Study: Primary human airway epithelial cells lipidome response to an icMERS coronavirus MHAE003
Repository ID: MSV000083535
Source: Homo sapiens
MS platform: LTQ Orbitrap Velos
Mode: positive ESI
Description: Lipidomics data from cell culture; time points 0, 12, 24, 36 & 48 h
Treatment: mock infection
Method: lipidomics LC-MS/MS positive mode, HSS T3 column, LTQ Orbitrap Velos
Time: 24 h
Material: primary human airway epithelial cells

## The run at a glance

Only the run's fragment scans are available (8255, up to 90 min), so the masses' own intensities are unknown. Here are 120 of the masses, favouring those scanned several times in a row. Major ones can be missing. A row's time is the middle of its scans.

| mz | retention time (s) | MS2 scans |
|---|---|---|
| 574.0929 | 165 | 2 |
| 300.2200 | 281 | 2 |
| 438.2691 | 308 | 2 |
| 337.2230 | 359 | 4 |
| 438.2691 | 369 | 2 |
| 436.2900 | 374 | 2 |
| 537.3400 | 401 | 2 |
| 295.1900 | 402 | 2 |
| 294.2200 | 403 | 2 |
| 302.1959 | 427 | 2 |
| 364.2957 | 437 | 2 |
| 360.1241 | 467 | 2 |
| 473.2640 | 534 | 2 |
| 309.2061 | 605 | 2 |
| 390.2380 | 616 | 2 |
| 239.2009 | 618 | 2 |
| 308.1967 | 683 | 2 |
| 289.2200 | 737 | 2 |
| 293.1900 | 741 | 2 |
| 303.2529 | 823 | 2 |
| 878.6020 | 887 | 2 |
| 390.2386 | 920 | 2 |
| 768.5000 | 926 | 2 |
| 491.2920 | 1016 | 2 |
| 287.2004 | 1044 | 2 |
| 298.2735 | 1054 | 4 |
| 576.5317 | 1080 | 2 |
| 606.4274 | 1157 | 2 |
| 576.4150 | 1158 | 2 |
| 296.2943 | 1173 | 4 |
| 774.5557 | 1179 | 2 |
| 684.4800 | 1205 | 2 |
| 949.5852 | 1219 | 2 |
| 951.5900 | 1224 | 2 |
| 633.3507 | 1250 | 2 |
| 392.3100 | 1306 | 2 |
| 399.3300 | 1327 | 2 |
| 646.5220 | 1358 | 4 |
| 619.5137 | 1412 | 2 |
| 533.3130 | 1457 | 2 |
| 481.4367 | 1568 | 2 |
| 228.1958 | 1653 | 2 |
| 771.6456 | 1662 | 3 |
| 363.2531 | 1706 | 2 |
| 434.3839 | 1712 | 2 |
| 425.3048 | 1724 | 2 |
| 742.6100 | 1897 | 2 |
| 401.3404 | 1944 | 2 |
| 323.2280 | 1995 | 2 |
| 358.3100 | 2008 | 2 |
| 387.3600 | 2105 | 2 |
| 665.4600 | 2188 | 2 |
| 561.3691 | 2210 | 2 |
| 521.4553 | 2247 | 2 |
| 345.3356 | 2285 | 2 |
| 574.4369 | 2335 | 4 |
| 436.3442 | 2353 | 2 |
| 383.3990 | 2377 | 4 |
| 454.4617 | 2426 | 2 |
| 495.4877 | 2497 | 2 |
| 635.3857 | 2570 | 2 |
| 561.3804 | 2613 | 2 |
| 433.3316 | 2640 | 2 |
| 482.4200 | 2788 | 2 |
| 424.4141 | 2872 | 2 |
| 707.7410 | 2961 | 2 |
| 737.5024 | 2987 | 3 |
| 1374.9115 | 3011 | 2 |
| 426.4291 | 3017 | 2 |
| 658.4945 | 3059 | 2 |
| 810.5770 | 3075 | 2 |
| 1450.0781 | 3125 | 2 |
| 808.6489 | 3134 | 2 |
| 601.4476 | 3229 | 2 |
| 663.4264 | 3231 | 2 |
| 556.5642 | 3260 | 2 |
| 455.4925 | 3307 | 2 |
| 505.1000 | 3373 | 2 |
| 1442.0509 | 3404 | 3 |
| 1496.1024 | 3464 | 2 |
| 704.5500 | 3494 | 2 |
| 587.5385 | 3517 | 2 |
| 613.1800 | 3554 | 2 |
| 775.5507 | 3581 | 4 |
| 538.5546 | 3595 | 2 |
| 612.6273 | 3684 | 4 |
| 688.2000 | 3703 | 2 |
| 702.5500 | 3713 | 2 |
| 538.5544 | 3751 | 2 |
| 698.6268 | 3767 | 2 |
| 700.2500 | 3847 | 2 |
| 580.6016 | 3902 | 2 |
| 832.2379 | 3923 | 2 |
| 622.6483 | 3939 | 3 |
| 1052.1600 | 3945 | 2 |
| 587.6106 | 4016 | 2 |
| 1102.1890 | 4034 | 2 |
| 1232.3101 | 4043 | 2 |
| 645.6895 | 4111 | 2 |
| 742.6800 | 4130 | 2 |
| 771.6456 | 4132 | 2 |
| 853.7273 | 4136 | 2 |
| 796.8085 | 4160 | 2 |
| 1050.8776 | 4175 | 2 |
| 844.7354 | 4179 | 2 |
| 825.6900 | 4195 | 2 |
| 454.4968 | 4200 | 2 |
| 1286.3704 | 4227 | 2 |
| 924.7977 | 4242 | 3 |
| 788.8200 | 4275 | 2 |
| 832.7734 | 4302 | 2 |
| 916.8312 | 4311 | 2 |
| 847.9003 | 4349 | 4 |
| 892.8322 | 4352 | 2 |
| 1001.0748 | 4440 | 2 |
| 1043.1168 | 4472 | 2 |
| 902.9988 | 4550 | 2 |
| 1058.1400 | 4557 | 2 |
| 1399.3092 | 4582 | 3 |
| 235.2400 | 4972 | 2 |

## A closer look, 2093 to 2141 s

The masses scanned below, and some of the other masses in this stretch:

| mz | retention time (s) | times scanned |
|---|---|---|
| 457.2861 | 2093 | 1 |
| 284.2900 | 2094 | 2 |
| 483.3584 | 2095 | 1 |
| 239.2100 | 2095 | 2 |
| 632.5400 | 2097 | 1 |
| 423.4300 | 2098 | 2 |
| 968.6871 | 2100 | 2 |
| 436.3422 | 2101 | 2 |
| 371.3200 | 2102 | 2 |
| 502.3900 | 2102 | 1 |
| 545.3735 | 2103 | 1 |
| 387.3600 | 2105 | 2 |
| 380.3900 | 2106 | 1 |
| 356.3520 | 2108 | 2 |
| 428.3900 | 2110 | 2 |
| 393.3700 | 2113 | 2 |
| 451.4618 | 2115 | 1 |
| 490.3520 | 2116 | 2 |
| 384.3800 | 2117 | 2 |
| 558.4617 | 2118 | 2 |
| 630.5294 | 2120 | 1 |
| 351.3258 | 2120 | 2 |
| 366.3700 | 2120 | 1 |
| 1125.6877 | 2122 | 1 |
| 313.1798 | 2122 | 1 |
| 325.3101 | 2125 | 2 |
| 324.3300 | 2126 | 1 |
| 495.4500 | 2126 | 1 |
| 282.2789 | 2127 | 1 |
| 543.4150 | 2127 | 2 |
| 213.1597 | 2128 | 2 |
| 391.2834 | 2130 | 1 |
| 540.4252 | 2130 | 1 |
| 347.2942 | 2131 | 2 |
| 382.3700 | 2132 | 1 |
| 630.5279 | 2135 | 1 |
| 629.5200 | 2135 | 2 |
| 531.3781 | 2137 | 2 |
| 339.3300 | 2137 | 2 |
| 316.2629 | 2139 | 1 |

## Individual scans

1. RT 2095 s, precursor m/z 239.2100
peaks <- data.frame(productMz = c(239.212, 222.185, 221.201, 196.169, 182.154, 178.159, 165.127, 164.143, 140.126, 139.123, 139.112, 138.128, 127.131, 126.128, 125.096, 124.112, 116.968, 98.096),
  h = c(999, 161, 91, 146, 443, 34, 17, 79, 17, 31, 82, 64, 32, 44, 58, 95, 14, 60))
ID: Ion formula C14H27N2O+; adduct and structure open.
Peak assignments: 239.212 = C14H27N2O+ precursor; 222.185 = C14H24NO+ (NH3 lost); 221.201 = C14H25N2+ (H2O lost); 196.169 = C12H22NO+ (C2H5N lost); 182.154 = C11H20NO+ (C3H7N lost); 178.159 = C12H20N+ (C2H7NO lost); 164.143 = C11H18N+ (C3H9NO lost); 139.123 = C8H15N2+ (C6H12O lost); 139.112 = C9H15O+ (C5H12N2 lost); 138.128 = C9H16N+ (C5H11NO lost); 126.128 = C8H16N+ (C6H11NO lost); 125.096 = C8H13O+ (C6H14N2 lost); 124.112 = C8H14N+ (C6H13NO lost); 98.096 = C6H12N+ (C8H15NO lost)

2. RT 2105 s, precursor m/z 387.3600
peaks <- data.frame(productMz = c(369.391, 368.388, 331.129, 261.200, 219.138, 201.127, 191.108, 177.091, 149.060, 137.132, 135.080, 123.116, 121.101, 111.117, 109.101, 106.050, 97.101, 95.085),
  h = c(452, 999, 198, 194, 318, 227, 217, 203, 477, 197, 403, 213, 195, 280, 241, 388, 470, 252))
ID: Low-mass fragments fit 137.132 C10H17+, 123.116 C9H15+, 121.101 C9H13+, 111.117 C8H15+, 109.101 C8H13+, 106.050 C3H8NO3+, 97.101 C7H13+, 95.085 C7H11+. Formula: undetermined. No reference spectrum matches.

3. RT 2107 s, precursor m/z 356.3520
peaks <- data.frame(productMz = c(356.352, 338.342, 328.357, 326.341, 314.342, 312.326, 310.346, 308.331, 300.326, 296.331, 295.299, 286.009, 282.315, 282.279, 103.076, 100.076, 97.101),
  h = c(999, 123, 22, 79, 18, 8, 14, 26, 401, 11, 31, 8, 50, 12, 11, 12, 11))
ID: Ion C22H46NO2+, likely [M+H]+ of C22H45NO2; structure open.
Peak assignments: 356.352 = C22H46NO2+ precursor; 338.342 = C22H44NO+ (H2O lost); 328.357 = C21H46NO+ (CO lost); 326.341 = C21H44NO+ (CH2O lost); 314.342 = C20H44NO+ (C2H2O lost); 308.331 = C21H42N+ (CH4O2 lost); 300.326 = C19H42NO+ (C3H4O lost); 295.299 = C20H39O+ (C2H7NO lost); 282.315 = C19H40N+ (C3H6O2 lost)

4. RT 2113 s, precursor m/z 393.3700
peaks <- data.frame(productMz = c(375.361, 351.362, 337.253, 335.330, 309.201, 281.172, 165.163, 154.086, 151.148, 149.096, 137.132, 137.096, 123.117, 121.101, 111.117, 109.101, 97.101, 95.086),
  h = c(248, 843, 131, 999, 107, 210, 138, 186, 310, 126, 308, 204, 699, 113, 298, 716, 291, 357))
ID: Precursor loses H2O to 375.361, C2H2O to 351.362. Formula candidates: C26H49O2+ 0.81. Under C26H49O2+: fragment formulas: 375.361 C26H47O+, 351.362 C24H47O+, 335.330 C23H43O+, 165.163 C12H21+, 151.148 C11H19+, 149.096 C10H13O+, 137.132 C10H17+, 137.096 C9H13O+, 123.117 C9H15+, 121.101 C9H13+, 111.117 C8H15+, 109.101 C8H13+, 97.101 C7H13+, 95.086 C7H11+. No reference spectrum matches.

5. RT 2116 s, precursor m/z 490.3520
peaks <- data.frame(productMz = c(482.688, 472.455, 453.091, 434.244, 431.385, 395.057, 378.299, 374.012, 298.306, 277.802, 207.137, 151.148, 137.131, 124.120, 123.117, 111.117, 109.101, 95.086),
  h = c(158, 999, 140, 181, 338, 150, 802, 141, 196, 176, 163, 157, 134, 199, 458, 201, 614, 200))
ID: Ion formula probably C29H48NO5+. This scan alone may not settle the call.

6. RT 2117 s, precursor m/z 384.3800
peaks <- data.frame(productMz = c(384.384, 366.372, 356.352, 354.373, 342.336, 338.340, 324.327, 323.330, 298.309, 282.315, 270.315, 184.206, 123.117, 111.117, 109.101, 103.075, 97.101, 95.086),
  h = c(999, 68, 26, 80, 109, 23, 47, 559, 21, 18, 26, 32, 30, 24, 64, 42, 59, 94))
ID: Ion formula probably C24H50NO2+.
Peak assignments: 384.384 = C24H50NO2+ precursor; 366.372 = C24H48NO+ (H2O lost); 356.352 = C22H46NO2+ (C2H4 lost); 354.373 = C23H48NO+ (CH2O lost); 342.336 = C21H44NO2+ (C3H6 lost); 338.340 = C22H44NO+ (C2H6O lost); 324.327 = C21H42NO+ (C3H8O lost); 323.330 = C22H43O+ (C2H7NO lost); 270.315 = C18H40N+ (C6H10O2 lost); 184.206 = C12H26N+; 123.117 = C9H15+; 111.117 = C8H15+; 109.101 = C8H13+; 103.075 = C5H11O2+; 97.101 = C7H13+; 95.086 = C7H11+

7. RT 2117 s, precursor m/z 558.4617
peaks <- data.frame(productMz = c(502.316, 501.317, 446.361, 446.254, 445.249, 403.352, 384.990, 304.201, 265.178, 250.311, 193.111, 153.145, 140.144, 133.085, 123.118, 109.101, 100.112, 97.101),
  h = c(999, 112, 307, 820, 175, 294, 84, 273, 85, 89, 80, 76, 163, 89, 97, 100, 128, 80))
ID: Low-mass fragments fit 140.144 C9H18N+, 123.118 C9H15+, 109.101 C8H13+, 100.112 C6H14N+, 97.101 C7H13+. Formula: undetermined. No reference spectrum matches.

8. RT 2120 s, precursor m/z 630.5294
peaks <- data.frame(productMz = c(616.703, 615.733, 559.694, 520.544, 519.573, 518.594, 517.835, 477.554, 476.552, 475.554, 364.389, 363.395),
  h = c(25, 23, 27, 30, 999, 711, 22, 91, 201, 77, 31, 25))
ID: Reads as inorganic or metal-containing ion. This scan alone may not settle the call.

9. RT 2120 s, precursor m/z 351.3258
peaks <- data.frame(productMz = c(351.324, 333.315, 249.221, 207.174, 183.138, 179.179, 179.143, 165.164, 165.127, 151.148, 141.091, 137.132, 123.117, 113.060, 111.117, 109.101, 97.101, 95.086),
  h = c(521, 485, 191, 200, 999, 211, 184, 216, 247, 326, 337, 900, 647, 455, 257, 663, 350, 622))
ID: Ion formula C23H43O2+; adduct and structure open.
Peak assignments: 351.324 = C23H43O2+ precursor; 333.315 = C23H41O+ (H2O lost); 249.221 = C17H29O+ (C6H14O lost); 207.174 = C14H23O+ (C9H20O lost); 183.138 = C11H19O2+ (C12H24 lost); 179.179 = C13H23+ (C10H20O2 lost); 179.143 = C12H19O+ (C11H24O lost); 165.164 = C12H21+ (C11H22O2 lost); 165.127 = C11H17O+ (C12H26O lost); 151.148 = C11H19+; 141.091 = C8H13O2+; 137.132 = C10H17+; 123.117 = C9H15+; 113.060 = C6H9O2+; 111.117 = C8H15+; 109.101 = C8H13+; 97.101 = C7H13+; 95.086 = C7H11+

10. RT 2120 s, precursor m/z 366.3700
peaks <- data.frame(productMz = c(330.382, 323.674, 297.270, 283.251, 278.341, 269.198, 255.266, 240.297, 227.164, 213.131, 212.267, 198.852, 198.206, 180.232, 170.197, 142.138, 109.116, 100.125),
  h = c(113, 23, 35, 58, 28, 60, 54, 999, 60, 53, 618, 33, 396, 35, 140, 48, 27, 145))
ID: Ion formula probably C24H48NO+. This scan alone may not settle the call. Much of the strong signal is not assigned to this ion.

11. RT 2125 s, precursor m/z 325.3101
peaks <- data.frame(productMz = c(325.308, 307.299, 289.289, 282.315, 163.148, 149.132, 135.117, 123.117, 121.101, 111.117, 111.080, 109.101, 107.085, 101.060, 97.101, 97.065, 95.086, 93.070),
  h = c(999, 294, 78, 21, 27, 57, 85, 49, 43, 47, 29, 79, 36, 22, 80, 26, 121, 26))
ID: Ion C21H41O2+, likely [M+H]+ of C21H40O2; structure open. Likely class: Fatty Acyls.
Peak assignments: 325.308 = C21H41O2+ precursor; 307.299 = C21H39O+ (H2O lost); 289.289 = C21H37+ (2 H2O lost); 163.148 = C12H19+; 149.132 = C11H17+; 135.117 = C10H15+; 123.117 = C9H15+; 121.101 = C9H13+; 111.117 = C8H15+; 111.080 = C7H11O+; 109.101 = C8H13+; 107.085 = C8H11+; 101.060 = C5H9O2+; 97.101 = C7H13+; 97.065 = C6H9O+; 95.086 = C7H11+; 93.070 = C7H9+

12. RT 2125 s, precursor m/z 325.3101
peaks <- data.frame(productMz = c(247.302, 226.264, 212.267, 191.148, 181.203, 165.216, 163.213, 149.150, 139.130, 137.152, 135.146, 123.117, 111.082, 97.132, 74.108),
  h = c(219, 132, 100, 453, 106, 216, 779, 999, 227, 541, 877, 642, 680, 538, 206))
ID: Ion formula C21H41O2+; adduct and structure open. This scan alone may not settle the call. Much of the strong signal is not assigned to this ion.

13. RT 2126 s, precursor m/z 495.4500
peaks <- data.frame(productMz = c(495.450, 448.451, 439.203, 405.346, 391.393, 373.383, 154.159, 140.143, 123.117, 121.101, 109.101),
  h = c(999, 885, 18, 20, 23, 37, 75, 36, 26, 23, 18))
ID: Formula candidates: C30H59N2O3+ 0.83. If right, neutral C30H58N2O3, [M+H]+. Under C30H59N2O3+: assigned ions: 373.383 C27H49+, 154.159 C10H20N+, 140.143 C9H18N+. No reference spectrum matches.

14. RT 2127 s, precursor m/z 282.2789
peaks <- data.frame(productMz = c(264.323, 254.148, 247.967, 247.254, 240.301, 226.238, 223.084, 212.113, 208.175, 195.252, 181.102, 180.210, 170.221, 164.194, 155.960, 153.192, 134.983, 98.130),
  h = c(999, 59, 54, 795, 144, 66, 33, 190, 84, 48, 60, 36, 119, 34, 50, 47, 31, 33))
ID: Ion formula probably C18H36NO+. Much of the strong signal is not assigned to this ion.

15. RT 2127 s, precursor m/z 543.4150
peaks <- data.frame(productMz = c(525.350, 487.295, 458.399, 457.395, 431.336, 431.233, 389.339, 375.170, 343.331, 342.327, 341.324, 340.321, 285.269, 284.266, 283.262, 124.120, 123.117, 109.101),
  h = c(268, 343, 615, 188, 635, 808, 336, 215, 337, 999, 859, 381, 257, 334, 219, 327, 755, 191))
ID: Low-mass fragments fit 123.117 C9H15+, 109.101 C8H13+. Formula: undetermined. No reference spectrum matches.

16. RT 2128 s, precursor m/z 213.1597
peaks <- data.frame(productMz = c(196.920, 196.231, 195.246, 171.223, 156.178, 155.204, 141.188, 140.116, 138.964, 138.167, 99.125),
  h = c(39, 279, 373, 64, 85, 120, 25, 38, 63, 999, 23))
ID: Ion formula probably C11H21N2O2+. This scan alone may not settle the call. Much of the strong signal is not assigned to this ion.

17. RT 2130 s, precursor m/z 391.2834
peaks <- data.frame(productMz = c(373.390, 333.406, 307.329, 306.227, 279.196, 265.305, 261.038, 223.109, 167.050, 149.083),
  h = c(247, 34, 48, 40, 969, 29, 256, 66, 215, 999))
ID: Ion formula probably C24H39O4+.

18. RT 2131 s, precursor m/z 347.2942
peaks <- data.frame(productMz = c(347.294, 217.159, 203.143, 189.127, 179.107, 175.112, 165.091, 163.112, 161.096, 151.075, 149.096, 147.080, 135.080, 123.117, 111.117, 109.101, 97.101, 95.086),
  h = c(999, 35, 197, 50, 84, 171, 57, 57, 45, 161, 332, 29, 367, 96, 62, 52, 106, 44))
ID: Ion formula C23H39O2+; adduct and structure open.
Peak assignments: 347.294 = C23H39O2+ precursor; 217.159 = C15H21O+ (C8H18O lost); 203.143 = C14H19O+ (C9H20O lost); 189.127 = C13H17O+ (C10H22O lost); 179.107 = C11H15O2+ (C12H24 lost); 175.112 = C12H15O+ (C11H24O lost); 165.091 = C10H13O2+ (C13H26 lost); 163.112 = C11H15O+ (C12H24O lost); 161.096 = C11H13O+ (C12H26O lost); 151.075 = C9H11O2+ (C14H28 lost); 149.096 = C10H13O+ (C13H26O lost); 147.080 = C10H11O+; 135.080 = C9H11O+; 123.117 = C9H15+; 111.117 = C8H15+; 109.101 = C8H13+; 97.101 = C7H13+; 95.086 = C7H11+

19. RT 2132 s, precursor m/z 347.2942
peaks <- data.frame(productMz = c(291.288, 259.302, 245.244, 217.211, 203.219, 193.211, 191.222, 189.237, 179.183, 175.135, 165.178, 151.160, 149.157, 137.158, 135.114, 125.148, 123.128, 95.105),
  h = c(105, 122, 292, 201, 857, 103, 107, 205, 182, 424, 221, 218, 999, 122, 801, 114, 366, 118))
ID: Ion formula C23H39O2+; adduct and structure open. This scan alone may not settle the call. Much of the strong signal is not assigned to this ion.

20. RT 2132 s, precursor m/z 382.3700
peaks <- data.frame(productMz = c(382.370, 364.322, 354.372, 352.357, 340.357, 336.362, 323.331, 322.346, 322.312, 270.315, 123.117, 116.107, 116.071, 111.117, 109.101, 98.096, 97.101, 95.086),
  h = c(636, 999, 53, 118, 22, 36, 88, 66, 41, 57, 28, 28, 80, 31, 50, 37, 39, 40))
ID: Ion formula probably C24H48NO2+. Much of the strong signal is not assigned to this ion.

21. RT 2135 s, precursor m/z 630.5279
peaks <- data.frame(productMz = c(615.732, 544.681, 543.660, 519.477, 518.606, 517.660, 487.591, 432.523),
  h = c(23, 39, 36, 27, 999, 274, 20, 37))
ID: Reads as inorganic or metal-containing ion. This scan alone may not settle the call.

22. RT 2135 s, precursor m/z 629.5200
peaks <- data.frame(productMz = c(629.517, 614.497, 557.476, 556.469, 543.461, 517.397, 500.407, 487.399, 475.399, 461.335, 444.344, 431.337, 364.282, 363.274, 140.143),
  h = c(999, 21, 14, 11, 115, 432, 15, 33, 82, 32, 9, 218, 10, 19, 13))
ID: Reads as inorganic or metal-containing ion. This scan alone may not settle the call.

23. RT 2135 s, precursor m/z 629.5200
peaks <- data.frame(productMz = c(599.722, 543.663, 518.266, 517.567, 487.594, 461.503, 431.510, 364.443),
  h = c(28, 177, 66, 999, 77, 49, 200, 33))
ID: Reads as inorganic or metal-containing ion. This scan alone may not settle the call.

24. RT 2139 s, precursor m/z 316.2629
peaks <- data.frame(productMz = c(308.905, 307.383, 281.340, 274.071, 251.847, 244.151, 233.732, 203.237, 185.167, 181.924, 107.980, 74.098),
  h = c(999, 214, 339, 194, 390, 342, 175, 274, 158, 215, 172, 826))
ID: Ion formula probably C21H34NO+. This scan alone may not settle the call. Much of the strong signal is not assigned to this ion.

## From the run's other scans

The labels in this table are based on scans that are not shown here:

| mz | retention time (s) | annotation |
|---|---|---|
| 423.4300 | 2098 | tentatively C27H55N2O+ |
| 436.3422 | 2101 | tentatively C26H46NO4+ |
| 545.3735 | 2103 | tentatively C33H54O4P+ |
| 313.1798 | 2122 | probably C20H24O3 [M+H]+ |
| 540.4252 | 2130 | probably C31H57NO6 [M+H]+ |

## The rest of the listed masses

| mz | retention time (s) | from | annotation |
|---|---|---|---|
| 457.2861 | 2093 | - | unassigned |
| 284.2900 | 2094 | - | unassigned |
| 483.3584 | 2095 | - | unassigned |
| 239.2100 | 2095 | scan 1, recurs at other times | C14H27N2O+ (perhaps background, or a peak's tail) |
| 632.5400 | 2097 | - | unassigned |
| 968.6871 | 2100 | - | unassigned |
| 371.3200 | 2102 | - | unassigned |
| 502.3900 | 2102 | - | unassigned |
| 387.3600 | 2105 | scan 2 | unassigned |
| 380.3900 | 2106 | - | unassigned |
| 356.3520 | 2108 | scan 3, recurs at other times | probably C22H45NO2 [M+H]+ (perhaps background, or a peak's tail) |
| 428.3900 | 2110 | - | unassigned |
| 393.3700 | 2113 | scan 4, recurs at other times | unassigned (perhaps background, or a peak's tail) |
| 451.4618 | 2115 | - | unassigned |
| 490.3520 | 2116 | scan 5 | tentatively C29H48NO5+ |
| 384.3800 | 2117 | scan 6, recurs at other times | tentatively C24H50NO2+ (perhaps background, or a peak's tail) |
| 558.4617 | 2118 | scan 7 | unassigned |
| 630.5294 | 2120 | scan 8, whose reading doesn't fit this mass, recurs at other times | unassigned (perhaps background, or a peak's tail) |
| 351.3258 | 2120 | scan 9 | C23H43O2+ |
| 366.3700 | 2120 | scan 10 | tentatively C24H48NO+ (the spectrum may be mixed) |
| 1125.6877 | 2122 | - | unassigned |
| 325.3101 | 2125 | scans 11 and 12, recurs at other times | probably C21H40O2 [M+H]+ (perhaps background, or a peak's tail) |
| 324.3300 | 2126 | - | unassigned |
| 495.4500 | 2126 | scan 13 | unassigned |
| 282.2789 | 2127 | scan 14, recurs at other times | tentatively C18H36NO+ (the spectrum may be mixed) (perhaps background, or a peak's tail) |
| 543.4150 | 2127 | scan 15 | unassigned |
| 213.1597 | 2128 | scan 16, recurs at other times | tentatively C11H21N2O2+ (the spectrum may be mixed) (perhaps background, or a peak's tail) |
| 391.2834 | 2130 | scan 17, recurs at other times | tentatively C24H39O4+ (perhaps background, or a peak's tail) |
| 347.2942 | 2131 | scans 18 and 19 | C23H39O2+ |
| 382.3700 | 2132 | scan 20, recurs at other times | tentatively C24H48NO2+ (the spectrum may be mixed) (perhaps background, or a peak's tail) |
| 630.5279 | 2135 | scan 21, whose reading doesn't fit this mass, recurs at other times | unassigned (perhaps background, or a peak's tail) |
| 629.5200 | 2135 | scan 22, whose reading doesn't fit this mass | unassigned |
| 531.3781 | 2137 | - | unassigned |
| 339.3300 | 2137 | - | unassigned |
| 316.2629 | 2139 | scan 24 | tentatively C21H34NO+ (the spectrum may be mixed) |